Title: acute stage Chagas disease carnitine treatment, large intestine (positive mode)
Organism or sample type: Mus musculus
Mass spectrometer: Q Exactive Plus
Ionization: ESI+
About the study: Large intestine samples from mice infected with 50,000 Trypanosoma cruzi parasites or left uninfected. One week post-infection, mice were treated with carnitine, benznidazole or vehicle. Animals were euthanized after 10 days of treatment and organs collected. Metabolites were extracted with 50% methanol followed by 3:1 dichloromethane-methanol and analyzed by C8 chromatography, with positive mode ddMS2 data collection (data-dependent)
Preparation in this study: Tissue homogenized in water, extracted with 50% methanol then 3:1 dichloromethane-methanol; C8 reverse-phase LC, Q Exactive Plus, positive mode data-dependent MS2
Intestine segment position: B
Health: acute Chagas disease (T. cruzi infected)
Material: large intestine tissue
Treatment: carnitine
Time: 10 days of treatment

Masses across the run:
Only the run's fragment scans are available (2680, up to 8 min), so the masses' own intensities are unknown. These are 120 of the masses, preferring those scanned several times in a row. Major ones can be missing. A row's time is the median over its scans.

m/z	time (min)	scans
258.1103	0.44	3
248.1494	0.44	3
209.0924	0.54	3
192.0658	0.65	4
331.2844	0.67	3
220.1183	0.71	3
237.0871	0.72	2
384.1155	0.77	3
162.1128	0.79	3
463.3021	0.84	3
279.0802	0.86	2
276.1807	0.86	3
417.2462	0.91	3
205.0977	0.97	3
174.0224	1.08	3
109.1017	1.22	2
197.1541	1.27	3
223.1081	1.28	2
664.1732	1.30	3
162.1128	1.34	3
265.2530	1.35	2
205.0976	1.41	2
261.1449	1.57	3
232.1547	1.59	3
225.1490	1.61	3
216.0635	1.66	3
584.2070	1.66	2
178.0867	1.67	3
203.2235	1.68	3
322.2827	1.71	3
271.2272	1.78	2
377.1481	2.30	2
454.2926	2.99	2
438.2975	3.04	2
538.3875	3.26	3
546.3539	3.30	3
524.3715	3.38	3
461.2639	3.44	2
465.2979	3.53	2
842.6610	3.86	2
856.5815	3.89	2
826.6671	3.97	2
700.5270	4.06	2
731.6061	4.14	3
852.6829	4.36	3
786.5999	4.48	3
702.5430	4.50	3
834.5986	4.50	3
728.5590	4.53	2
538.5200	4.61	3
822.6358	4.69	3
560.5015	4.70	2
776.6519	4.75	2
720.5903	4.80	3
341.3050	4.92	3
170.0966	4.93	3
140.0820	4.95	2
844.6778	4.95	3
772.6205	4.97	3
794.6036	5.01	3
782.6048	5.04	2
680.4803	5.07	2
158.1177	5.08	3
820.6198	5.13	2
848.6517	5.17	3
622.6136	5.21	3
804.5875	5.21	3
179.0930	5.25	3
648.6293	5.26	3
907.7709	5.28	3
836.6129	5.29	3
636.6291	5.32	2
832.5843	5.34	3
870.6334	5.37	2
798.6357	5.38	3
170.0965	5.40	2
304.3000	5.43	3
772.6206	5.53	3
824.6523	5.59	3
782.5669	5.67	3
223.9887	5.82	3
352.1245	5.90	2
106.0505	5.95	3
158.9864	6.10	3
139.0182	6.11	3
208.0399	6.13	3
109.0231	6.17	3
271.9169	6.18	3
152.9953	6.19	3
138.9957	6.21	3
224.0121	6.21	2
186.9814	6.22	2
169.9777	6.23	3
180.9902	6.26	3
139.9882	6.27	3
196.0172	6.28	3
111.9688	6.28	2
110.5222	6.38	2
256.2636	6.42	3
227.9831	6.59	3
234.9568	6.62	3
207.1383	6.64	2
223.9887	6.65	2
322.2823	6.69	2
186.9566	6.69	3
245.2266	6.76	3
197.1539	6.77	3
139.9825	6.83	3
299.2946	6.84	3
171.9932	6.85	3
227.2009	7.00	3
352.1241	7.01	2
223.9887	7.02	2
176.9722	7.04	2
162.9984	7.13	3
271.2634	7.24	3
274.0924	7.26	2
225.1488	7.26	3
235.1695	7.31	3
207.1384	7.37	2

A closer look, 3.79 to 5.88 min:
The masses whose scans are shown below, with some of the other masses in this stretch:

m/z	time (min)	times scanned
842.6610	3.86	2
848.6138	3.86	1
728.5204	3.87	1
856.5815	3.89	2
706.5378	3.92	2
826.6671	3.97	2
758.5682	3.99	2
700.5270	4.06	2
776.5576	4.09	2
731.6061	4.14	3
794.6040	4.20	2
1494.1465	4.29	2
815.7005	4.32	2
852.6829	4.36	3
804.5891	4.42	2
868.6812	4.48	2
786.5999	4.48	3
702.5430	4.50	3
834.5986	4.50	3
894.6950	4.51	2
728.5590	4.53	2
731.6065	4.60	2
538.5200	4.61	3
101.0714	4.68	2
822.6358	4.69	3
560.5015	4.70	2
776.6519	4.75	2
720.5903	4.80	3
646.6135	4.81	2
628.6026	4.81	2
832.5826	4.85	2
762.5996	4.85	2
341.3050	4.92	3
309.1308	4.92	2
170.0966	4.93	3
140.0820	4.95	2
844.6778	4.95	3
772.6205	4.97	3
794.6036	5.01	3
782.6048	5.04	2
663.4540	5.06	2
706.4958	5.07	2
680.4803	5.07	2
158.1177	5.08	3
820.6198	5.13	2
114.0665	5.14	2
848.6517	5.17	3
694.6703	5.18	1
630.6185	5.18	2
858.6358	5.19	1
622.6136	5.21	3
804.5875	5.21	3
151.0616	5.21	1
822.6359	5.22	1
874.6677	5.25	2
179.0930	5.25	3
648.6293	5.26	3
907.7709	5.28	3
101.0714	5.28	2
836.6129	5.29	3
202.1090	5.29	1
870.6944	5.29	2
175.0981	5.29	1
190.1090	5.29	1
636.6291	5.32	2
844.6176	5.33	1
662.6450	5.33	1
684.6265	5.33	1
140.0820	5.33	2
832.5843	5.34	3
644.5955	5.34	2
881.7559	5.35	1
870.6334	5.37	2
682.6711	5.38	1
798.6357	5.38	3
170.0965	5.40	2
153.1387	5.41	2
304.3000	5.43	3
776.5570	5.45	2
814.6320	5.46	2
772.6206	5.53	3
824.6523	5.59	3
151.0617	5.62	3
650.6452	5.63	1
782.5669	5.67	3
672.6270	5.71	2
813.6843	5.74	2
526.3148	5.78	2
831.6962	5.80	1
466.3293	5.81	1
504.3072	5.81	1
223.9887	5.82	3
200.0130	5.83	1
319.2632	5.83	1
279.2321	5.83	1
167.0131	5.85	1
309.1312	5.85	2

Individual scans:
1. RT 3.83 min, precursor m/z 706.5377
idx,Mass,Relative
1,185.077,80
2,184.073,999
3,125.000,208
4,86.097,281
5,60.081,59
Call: [M+H]+ of PC 30:0, C38H76NO8P (rule-based lipid annotation). Sum composition; the individual chains are not resolved.
Assigned peaks:
- 60.081 = C3H10N+
- 86.097 = C5H12N+
- 125.000 = C2H6O4P+
- 184.073 = C5H15NO4P+

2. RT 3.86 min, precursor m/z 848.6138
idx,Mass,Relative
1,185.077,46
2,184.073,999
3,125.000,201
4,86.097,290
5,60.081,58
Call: Composition C49H87NO8P+; not identified further. (p = 0.99).
Assigned peaks:
- 60.081 = C3H10N+
- 86.097 = C5H12N+
- 125.000 = C2H6O4P+
- 184.073 = C5H15NO4P+

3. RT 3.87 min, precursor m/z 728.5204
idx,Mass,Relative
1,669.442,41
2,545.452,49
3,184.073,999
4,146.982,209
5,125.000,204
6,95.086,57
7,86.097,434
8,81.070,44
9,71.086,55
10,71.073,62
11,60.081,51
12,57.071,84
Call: Comes out with scan 1, and the two masses fit one molecule, C38H76NO8P, as [M+H]+ there and [M+Na]+ here. So this ion is probably C38H76NNaO8P+.
Assigned peaks:
- 57.071 = C4H9+
- 60.081 = C3H10N+
- 71.086 = C5H11+
- 81.070 = C6H9+
- 86.097 = C5H12N+
- 95.086 = C7H11+
- 146.982 = C2H5NaO4P+

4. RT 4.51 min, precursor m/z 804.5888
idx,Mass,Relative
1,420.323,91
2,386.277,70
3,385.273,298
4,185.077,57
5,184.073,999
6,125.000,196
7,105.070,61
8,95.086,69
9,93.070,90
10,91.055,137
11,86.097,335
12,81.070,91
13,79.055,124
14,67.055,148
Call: Composition C47H83NO7P+; not identified further. (p = 0.99). Likely class: Glycerophospholipids.
Assigned peaks:
- 67.055 = C5H7+
- 79.055 = C6H7+
- 81.070 = C6H9+
- 86.097 = C5H12N+
- 91.055 = C7H7+
- 93.070 = C7H9+
- 95.086 = C7H11+
- 105.070 = C8H9+
- 125.000 = C2H6O4P+
- 184.073 = C5H15NO4P+
- 420.323 = C22H47NO4P+

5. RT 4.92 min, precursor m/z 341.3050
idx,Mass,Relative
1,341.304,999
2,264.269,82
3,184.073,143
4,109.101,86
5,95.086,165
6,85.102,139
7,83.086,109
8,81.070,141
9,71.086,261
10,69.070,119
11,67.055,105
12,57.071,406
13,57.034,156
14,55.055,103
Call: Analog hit: MG 14:0 | [M+H-H2O]+ | delta +56.0626 | +C4H8. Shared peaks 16, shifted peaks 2. That gives C21H41O3+. Likely change: C4H8 more (longer chain). The link is tentative.
Assigned peaks:
- 55.055 = C4H7+
- 57.034 = C3H5O+
- 57.071 = C4H9+
- 67.055 = C5H7+
- 69.070 = C5H9+
- 71.086 = C5H11+
- 81.070 = C6H9+
- 83.086 = C6H11+
- 85.102 = C6H13+
- 95.086 = C7H11+
- 109.101 = C8H13+
- 341.304 = C21H41O3+ precursor

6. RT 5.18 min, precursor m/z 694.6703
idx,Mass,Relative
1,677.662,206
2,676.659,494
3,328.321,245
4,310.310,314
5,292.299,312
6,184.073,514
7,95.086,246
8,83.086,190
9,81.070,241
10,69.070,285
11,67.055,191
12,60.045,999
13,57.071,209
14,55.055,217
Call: Neutral losses: H2O to 676.659. Small ions: 95.086 C7H11+, 83.086 C6H11+, 81.070 C6H9+, 69.070 C5H9+, 67.055 C5H7+, 60.045 C2H6NO+, 57.071 C4H9+, 55.055 C4H7+.

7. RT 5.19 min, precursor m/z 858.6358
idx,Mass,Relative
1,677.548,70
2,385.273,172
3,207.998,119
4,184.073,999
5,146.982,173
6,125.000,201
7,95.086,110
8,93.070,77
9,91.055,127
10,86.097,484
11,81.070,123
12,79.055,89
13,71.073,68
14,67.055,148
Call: Likely formula C51H88NO7P ([M+H]+, ion C51H89NO7P+). (p = 0.76).
Assigned peaks:
- 67.055 = C5H7+
- 79.055 = C6H7+
- 81.070 = C6H9+
- 86.097 = C5H12N+
- 91.055 = C7H7+
- 93.070 = C7H9+
- 95.086 = C7H11+
- 125.000 = C2H6O4P+
- 184.073 = C5H15NO4P+
- 677.548 = C38H78O7P+

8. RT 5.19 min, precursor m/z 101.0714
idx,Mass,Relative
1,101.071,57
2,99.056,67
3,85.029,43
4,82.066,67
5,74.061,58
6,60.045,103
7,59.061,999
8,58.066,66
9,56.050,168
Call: Likely formula C4H8N2O ([M+H]+, ion C4H9N2O+). (p = 0.82).
Assigned peaks:
- 56.050 = C3H6N+ (loss of CH3NO)
- 58.066 = C3H8N+ (loss of HNCO)
- 59.061 = C2H7N2+ (loss of C2H2O)
- 60.045 = C2H6NO+ (loss of C2H3N)
- 74.061 = C3H8NO+ (loss of HCN)
- 101.071 = C4H9N2O+ precursor

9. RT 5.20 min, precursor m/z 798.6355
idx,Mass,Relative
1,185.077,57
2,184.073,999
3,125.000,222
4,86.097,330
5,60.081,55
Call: Likely the lipid PC O-38:3 (C46H88NO7P, [M+H]+). This scan alone may not settle the call. (p = 0.78).
Assigned peaks:
- 60.081 = C3H10N+
- 86.097 = C5H12N+
- 125.000 = C2H6O4P+
- 184.073 = C5H15NO4P+

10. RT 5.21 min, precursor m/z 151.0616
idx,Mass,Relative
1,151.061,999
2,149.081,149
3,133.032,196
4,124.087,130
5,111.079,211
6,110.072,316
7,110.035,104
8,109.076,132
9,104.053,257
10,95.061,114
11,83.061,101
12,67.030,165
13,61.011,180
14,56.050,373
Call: Best ion formula, uncertain: C6H7N4O+.

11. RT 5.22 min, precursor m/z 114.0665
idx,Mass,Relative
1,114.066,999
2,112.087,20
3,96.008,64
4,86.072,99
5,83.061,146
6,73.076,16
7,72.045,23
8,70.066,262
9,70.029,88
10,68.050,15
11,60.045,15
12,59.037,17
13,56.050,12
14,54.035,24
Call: Composition C4H8N3O+; not identified further.

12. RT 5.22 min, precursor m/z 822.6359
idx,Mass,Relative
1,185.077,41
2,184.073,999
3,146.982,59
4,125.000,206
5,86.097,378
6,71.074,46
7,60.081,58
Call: Likely the lipid PC O-40:5 (C48H88NO7P, [M+H]+). (p = 0.89).
Assigned peaks:
- 60.081 = C3H10N+
- 86.097 = C5H12N+
- 125.000 = C2H6O4P+
- 184.073 = C5H15NO4P+

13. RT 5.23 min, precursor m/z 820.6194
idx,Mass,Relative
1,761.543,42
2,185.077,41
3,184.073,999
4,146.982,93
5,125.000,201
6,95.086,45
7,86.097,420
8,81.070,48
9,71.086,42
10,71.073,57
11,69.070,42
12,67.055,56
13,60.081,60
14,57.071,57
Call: Likely the lipid PC O-40:6 (C48H86NO7P, [M+H]+). (p = 0.76).
Assigned peaks:
- 57.071 = C4H9+
- 60.081 = C3H10N+
- 67.055 = C5H7+
- 69.070 = C5H9+
- 71.086 = C5H11+
- 81.070 = C6H9+
- 86.097 = C5H12N+
- 95.086 = C7H11+
- 125.000 = C2H6O4P+
- 184.073 = C5H15NO4P+

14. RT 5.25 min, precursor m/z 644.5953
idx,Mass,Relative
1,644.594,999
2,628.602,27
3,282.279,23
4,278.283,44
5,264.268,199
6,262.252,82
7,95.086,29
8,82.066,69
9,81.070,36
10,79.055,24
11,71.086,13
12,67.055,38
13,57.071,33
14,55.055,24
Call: Tentatively the lipid Cer 40:1;O2 (C40H79NO3, [M+Na]+). (p = 0.56).
Assigned peaks:
- 55.055 = C4H7+
- 57.071 = C4H9+
- 67.055 = C5H7+
- 71.086 = C5H11+
- 79.055 = C6H7+
- 81.070 = C6H9+
- 82.066 = C5H8N+
- 95.086 = C7H11+
- 278.283 = C17H37NNa+
- 282.279 = C18H36NO+
- 644.594 = C40H79NNaO3+ precursor

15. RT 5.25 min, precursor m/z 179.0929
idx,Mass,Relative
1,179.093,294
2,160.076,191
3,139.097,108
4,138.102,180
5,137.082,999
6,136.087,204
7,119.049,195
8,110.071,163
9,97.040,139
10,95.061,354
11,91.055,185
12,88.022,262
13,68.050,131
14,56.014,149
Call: Likely formula C8H10N4O ([M+H]+, ion C8H11N4O+). (p = 0.80).
Assigned peaks:
- 56.014 = C2H2NO+
- 68.050 = C4H6N+
- 95.061 = C5H7N2+ (loss of C3H4N2O)
- 97.040 = C4H5N2O+ (loss of C4H6N2)
- 110.071 = C5H8N3+ (loss of C3H3NO)
- 136.087 = C7H10N3+ (loss of HNCO)
- 137.082 = C6H9N4+ (loss of C2H2O)
- 160.076 = C8H8N4+•
- 179.093 = C8H11N4O+ precursor

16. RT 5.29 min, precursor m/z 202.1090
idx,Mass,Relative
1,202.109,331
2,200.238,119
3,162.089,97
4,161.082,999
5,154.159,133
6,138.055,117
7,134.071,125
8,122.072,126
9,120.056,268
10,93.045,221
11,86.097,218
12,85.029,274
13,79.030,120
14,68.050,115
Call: Composition C10H12N5+; not identified further. This scan alone may not settle the call. (p = 0.98).
Assigned peaks:
- 68.050 = C4H6N+
- 79.030 = C4H3N2+
- 93.045 = C5H5N2+
- 120.056 = C6H6N3+ (loss of C4H6N2)
- 122.072 = C6H8N3+ (loss of C4H4N2)
- 134.071 = C7H8N3+ (loss of C3H4N2)
- 161.082 = C8H9N4+ (loss of C2H3N)
- 202.109 = C10H12N5+ precursor

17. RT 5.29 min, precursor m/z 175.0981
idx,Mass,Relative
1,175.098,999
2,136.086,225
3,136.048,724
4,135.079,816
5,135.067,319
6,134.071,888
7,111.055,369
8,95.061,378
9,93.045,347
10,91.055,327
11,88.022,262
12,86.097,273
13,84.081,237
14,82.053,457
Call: Composition C9H11N4+; not identified further. (p = 0.96).
Assigned peaks:
- 91.055 = C7H7+ (loss of C2H4N4)
- 93.045 = C5H5N2+ (loss of C4H6N2)
- 95.061 = C5H7N2+ (loss of C4H4N2)
- 134.071 = C7H8N3+ (loss of C2H3N)
- 135.067 = C6H7N4+ (loss of C3H4)
- 135.079 = C7H9N3+•
- 136.086 = C7H10N3+ (loss of C2HN)
- 175.098 = C9H11N4+ precursor

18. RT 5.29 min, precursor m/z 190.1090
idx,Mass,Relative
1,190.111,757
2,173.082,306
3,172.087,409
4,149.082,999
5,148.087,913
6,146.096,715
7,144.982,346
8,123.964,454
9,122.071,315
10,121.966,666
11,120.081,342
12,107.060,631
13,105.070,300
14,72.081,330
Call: Neutral losses: NH3 to 173.082. Small ions: 148.087 C8H10N3+, 146.096 C10H12N+, 122.071 C6H8N3+, 120.081 C8H10N+, 107.060 C6H7N2+, 72.081 C4H10N+. Often a marker: 120.081 (phenylalanine immonium); isomers are possible.

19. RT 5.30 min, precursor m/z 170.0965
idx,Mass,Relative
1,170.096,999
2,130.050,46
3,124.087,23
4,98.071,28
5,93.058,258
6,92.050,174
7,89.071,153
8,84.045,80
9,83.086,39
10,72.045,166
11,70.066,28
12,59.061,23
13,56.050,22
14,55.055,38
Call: Composition C12H12N+; not identified further.

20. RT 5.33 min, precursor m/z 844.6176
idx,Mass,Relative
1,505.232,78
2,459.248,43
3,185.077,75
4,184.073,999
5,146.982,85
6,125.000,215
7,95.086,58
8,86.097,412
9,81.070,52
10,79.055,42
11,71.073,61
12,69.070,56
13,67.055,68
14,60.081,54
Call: Best ion formula, uncertain: C48H88NNaO7P+. Another ion of the same compound would help confirm this. (p = 0.78).
Assigned peaks:
- 60.081 = C3H10N+
- 67.055 = C5H7+
- 69.070 = C5H9+
- 79.055 = C6H7+
- 81.070 = C6H9+
- 86.097 = C5H12N+
- 95.086 = C7H11+
- 146.982 = C2H5NaO4P+
- 505.232 = C25H39NaO7P+

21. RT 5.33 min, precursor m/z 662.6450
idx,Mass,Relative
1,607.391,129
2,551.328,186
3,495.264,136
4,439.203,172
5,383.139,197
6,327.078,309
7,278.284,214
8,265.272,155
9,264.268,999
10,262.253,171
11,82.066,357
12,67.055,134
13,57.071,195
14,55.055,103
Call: Lipid: Cer 18:1;O2/25:1 (C43H83NO3, [M+H]+).
Assigned peaks:
- 55.055 = C4H7+
- 57.071 = C4H9+
- 67.055 = C5H7+
- 82.066 = C5H8N+
- 262.253 = C18H32N+
- 264.268 = C18H34N+
- 278.284 = C19H36N+

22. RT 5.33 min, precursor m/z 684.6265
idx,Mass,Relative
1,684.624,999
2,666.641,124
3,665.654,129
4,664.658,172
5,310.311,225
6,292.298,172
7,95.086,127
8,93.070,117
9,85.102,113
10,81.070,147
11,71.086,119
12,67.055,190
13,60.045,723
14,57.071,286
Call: Appears at about the same time as scan 21, and the two masses fit one molecule, C43H83NO3, as [M+H]+ there and [M+Na]+ here. Tentatively the lipid Cer 43:2;O2 (C43H83NO3, [M+Na]+). Another ion of the same compound would help confirm this. (p = 0.51).
Assigned peaks:
- 57.071 = C4H9+
- 60.045 = C2H6NO+
- 67.055 = C5H7+
- 71.086 = C5H11+
- 81.070 = C6H9+
- 85.102 = C6H13+
- 93.070 = C7H9+
- 95.086 = C7H11+
- 292.298 = C18H39NNa+
- 310.311 = C20H40NO+
- 684.624 = C43H83NNaO3+ precursor

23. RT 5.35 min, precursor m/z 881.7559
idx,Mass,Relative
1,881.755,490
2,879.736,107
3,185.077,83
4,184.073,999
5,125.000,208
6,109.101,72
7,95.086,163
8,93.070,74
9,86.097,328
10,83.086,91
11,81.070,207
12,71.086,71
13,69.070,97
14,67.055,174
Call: Small ions: 109.101 C8H13+, 95.086 C7H11+, 93.070 C7H9+, 86.097 C5H12N+, 83.086 C6H11+, 81.070 C6H9+, 71.086 C5H11+, 69.070 C5H9+, 67.055 C5H7+.

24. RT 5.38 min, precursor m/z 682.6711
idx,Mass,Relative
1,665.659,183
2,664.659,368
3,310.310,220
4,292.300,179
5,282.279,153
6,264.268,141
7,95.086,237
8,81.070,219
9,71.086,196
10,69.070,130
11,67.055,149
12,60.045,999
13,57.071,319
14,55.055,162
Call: Likely formula C43H87NO4 ([M+H]+, ion C43H88NO4+). (p = 0.95).
Assigned peaks:
- 55.055 = C4H7+
- 57.071 = C4H9+
- 60.045 = C2H6NO+
- 67.055 = C5H7+
- 69.070 = C5H9+
- 71.086 = C5H11+
- 81.070 = C6H9+
- 95.086 = C7H11+
- 264.268 = C18H34N+
- 282.279 = C18H36NO+
- 292.300 = C20H38N+
- 310.310 = C20H40NO+
- 664.659 = C43H86NO3+ (loss of H2O)

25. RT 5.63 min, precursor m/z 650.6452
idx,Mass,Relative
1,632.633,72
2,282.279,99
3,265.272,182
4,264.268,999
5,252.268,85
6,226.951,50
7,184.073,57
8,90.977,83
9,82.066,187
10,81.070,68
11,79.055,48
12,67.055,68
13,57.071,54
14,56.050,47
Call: Cer 18:1;O2/24:0, C42H83NO3, [M+H]+; ceramide by its class-specific fragments. Double-bond positions are not determined.
Assigned peaks:
- 56.050 = C3H6N+
- 57.071 = C4H9+
- 67.055 = C5H7+
- 79.055 = C6H7+
- 81.070 = C6H9+
- 82.066 = C5H8N+
- 252.268 = C17H34N+
- 264.268 = C18H34N+
- 282.279 = C18H36NO+
- 632.633 = C42H82NO2+ (loss of H2O)

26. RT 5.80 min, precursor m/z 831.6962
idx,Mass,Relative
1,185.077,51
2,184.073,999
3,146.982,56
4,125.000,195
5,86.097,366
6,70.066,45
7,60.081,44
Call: Best ion formula, uncertain: C47H96N2O7P+. Another ion of the same compound would help confirm this. (p = 0.83).
Assigned peaks:
- 60.081 = C3H10N+
- 70.066 = C4H8N+
- 86.097 = C5H12N+
- 125.000 = C2H6O4P+
- 184.073 = C5H15NO4P+

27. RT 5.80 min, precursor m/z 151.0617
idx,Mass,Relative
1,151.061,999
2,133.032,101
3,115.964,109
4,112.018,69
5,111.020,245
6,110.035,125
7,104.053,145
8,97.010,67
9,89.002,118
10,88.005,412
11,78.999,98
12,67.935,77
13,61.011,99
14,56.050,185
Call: Best ion formula, uncertain: C6H7N4O+. This scan alone may not settle the call.

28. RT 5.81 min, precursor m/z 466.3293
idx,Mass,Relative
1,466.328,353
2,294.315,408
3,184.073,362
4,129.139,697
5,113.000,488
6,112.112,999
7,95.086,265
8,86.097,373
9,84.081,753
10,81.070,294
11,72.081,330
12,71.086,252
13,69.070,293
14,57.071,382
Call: Candidate ion formulas, none certain: C25H44N3O5+ 0.13. Small ions: 129.139 C7H17N2+, 112.112 C7H14N+, 95.086 C7H11+, 86.097 C5H12N+, 84.081 C5H10N+, 81.070 C6H9+, 72.081 C4H10N+, 71.086 C5H11+, 69.070 C5H9+, 57.071 C4H9+. Often a marker: 84.081 (lysine or pipecolate immonium); isomers are possible.

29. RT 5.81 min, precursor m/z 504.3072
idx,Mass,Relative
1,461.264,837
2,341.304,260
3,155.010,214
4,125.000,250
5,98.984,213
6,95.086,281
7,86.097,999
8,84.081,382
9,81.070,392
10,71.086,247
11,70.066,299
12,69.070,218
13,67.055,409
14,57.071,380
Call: Composition C23H48NNaO7P+; not identified further. This scan alone may not settle the call. (p = 0.95).
Assigned peaks:
- 57.071 = C4H9+
- 67.055 = C5H7+
- 69.070 = C5H9+
- 70.066 = C4H8N+
- 71.086 = C5H11+
- 81.070 = C6H9+
- 84.081 = C5H10N+
- 86.097 = C5H12N+
- 95.086 = C7H11+
- 341.304 = C21H41O3+
- 461.264 = C21H43NaO7P+ (loss of C2H5N)

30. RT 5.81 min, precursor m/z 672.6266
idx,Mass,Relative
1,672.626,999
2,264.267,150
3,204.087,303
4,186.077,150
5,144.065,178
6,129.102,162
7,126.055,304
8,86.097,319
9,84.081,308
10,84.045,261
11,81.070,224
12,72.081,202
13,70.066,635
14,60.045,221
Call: Comes out with scan 25, and the two masses fit one molecule, C42H83NO3, as [M+H]+ there and [M+Na]+ here. Tentatively the lipid Cer 42:1;O2 (C42H83NO3, [M+Na]+). This scan alone may not settle the call. (p = 0.59).
Assigned peaks:
- 60.045 = C2H6NO+
- 70.066 = C4H8N+
- 72.081 = C4H10N+
- 81.070 = C6H9+
- 84.045 = C4H6NO+
- 84.081 = C5H10N+
- 86.097 = C5H12N+
- 126.055 = C6H8NO2+
- 144.065 = C6H10NO3+
- 264.267 = C16H35NNa+
- 672.626 = C42H83NNaO3+ precursor

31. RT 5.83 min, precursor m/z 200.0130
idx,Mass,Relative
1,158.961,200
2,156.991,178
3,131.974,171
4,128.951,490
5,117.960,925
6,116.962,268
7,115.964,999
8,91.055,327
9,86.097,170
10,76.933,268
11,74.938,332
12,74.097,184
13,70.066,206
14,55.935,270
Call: Likely inorganic or metal-containing ion. (p = 0.80)

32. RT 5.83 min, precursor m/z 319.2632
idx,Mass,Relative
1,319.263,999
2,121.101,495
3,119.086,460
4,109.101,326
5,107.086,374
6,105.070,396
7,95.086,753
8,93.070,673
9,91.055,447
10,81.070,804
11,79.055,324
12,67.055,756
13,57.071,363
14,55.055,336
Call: Tentatively the lipid FA 20:3;O methyl ester (C21H36O3, [M+H-H2O]+). (p = 0.72).
Assigned peaks:
- 55.055 = C4H7+
- 57.071 = C4H9+
- 67.055 = C5H7+
- 79.055 = C6H7+
- 81.070 = C6H9+
- 91.055 = C7H7+
- 93.070 = C7H9+
- 95.086 = C7H11+
- 105.070 = C8H9+
- 107.086 = C8H11+
- 109.101 = C8H13+
- 119.086 = C9H11+
- 121.101 = C9H13+
- 319.263 = C21H35O2+ precursor

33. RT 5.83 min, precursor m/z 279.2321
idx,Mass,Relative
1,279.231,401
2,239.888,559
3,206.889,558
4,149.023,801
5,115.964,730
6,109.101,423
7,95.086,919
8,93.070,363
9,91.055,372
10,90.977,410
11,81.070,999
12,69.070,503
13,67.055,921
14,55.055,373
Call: Small ions: 109.101 C8H13+, 95.086 C7H11+, 93.070 C7H9+, 91.055 C7H7+, 81.070 C6H9+, 69.070 C5H9+, 67.055 C5H7+, 55.055 C4H7+. Often a marker: 91.055 (benzyl or tropylium); isomers are possible.

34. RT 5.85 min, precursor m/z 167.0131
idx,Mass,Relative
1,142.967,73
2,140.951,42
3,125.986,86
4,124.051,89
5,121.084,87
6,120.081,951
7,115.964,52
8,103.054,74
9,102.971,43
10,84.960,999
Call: Likely inorganic or metal-containing ion. This scan alone may not settle the call. (p = 0.78)

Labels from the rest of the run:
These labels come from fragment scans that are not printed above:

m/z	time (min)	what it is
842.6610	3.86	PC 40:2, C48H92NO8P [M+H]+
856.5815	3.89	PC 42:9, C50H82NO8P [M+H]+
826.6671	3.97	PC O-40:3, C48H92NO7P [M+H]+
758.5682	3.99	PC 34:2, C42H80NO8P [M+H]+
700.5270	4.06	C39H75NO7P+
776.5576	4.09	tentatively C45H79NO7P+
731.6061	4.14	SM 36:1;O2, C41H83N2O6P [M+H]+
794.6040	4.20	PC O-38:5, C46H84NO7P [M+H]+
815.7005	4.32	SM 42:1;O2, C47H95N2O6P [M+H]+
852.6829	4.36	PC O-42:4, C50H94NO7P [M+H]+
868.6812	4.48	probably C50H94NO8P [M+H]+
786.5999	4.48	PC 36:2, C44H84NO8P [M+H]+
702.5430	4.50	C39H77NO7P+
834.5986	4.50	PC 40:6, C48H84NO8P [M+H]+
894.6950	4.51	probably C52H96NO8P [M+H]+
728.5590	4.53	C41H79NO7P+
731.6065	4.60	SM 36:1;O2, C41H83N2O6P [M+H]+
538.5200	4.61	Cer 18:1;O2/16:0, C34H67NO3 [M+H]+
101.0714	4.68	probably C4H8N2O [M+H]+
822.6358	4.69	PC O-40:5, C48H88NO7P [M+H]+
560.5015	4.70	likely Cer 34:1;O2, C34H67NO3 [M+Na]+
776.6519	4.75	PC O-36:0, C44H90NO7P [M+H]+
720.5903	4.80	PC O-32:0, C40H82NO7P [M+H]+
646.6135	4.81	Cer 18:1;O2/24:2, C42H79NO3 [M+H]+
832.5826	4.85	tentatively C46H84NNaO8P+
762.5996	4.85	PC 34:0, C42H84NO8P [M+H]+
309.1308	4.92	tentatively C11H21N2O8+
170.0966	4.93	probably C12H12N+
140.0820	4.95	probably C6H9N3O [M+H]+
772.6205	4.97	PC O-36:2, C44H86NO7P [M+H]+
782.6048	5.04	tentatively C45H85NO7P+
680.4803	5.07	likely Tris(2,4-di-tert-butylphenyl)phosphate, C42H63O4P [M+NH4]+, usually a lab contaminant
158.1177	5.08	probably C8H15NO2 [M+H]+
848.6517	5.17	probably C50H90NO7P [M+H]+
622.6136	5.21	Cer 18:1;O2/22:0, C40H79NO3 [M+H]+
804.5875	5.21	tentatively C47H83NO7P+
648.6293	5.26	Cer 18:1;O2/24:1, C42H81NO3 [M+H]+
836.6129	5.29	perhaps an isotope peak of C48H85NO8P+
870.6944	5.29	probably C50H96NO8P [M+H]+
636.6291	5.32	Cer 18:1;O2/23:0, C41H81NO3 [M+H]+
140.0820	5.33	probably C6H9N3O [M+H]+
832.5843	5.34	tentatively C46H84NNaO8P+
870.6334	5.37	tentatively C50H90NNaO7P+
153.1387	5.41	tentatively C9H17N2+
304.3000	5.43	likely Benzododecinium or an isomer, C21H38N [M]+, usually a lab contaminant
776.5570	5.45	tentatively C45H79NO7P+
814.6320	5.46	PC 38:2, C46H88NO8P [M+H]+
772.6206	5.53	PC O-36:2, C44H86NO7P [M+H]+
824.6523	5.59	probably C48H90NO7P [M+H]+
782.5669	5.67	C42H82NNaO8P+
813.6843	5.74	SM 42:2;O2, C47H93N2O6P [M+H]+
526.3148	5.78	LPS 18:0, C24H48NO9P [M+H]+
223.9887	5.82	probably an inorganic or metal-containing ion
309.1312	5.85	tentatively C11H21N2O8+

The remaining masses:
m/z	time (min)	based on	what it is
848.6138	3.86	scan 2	C49H87NO8P+
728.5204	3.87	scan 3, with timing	probably [M+Na]+ of the molecule that gives 706.5378 (PC 30:0)
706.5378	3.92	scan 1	PC 30:0, C38H76NO8P [M+H]+
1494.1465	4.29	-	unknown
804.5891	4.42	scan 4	C47H83NO7P+
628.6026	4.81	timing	probably [M+H-H2O]+ of the molecule that gives 646.6135 (Cer 18:1;O2/24:2)
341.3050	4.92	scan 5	C21H41O3+
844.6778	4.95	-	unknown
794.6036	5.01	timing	probably [M+Na]+ of the molecule that gives 772.6205 (PC O-36:2)
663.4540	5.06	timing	probably [M+H]+ of the molecule that gives 680.4803 (likely Tris(2,4-di-tert-butylphenyl)phosphate), usually a lab contaminant
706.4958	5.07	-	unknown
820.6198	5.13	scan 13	likely PC O-40:6, C48H86NO7P [M+H]+
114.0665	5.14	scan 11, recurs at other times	probably C4H8N3O+ (perhaps background, or a peak's tail)
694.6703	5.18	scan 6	unknown
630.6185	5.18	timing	probably [M+H-H2O]+ of the molecule that gives 648.6293 (Cer 18:1;O2/24:1)
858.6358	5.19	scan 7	probably C51H88NO7P [M+H]+
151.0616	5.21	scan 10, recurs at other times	tentatively C6H7N4O+ (perhaps background, or a peak's tail)
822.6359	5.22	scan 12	likely PC O-40:5, C48H88NO7P [M+H]+
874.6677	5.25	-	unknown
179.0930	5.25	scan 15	probably C8H10N4O [M+H]+
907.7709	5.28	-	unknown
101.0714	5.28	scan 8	probably C4H8N2O [M+H]+
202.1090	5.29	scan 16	probably C10H12N5+
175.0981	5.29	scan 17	C9H11N4+
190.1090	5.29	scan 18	unknown
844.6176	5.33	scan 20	tentatively C48H88NNaO7P+
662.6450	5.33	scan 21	Cer 18:1;O2/25:1, C43H83NO3 [M+H]+
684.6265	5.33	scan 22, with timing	probably [M+Na]+ of the molecule that gives 662.6450 (Cer 18:1;O2/25:1)
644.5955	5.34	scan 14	tentatively Cer 40:1;O2, C40H79NO3 [M+Na]+
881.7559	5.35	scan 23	unknown
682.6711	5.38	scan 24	probably C43H87NO4 [M+H]+
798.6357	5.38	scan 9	likely PC O-38:3, C46H88NO7P [M+H]+
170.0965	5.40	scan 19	probably C12H12N+
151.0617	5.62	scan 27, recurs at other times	tentatively C6H7N4O+ (perhaps background, or a peak's tail)
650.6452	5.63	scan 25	Cer 18:1;O2/24:0, C42H83NO3 [M+H]+
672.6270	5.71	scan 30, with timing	probably [M+Na]+ of the molecule that gives 650.6452 (Cer 18:1;O2/24:0)
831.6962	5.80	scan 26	tentatively C47H96N2O7P+
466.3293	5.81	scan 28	unknown
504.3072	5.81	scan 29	probably C23H48NNaO7P+
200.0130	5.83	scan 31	probably an inorganic or metal-containing ion
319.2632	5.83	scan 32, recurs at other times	tentatively FA 20:3;O methyl ester, C21H36O3 [M+H-H2O]+ (perhaps background, or a peak's tail)
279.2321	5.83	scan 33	unknown
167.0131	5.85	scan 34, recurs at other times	probably an inorganic or metal-containing ion (perhaps background, or a peak's tail)

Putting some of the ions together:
- At 3.92 min, 2 masses probably come from one molecule, PC 30:0 (C38H76NO8P): 706.5378 [M+H]+ and 728.5204 [M+Na]+.
- At 4.81 min, 2 masses probably come from one molecule, Cer 18:1;O2/24:2 (C42H79NO3): 646.6135 [M+H]+ and 628.6026 [M+H-H2O]+.
- At 4.97 min, 2 masses probably come from one molecule, PC O-36:2 (C44H86NO7P): 772.6205 [M+H]+ and 794.6036 [M+Na]+.
- At 5.07 min, 2 masses probably come from one molecule, likely Tris(2,4-di-tert-butylphenyl)phosphate (C42H63O4P), usually a lab contaminant: 680.4803 [M+NH4]+ and 663.4540 [M+H]+.
- At 5.26 min, 2 masses probably come from one molecule, Cer 18:1;O2/24:1 (C42H81NO3): 648.6293 [M+H]+ and 630.6185 [M+H-H2O]+.
- At 5.33 min, 2 masses probably come from one molecule, Cer 18:1;O2/25:1 (C43H83NO3): 662.6450 [M+H]+ and 684.6265 [M+Na]+.
- At 5.63 min, 2 masses probably come from one molecule, Cer 18:1;O2/24:0 (C42H83NO3): 650.6452 [M+H]+ and 672.6270 [M+Na]+.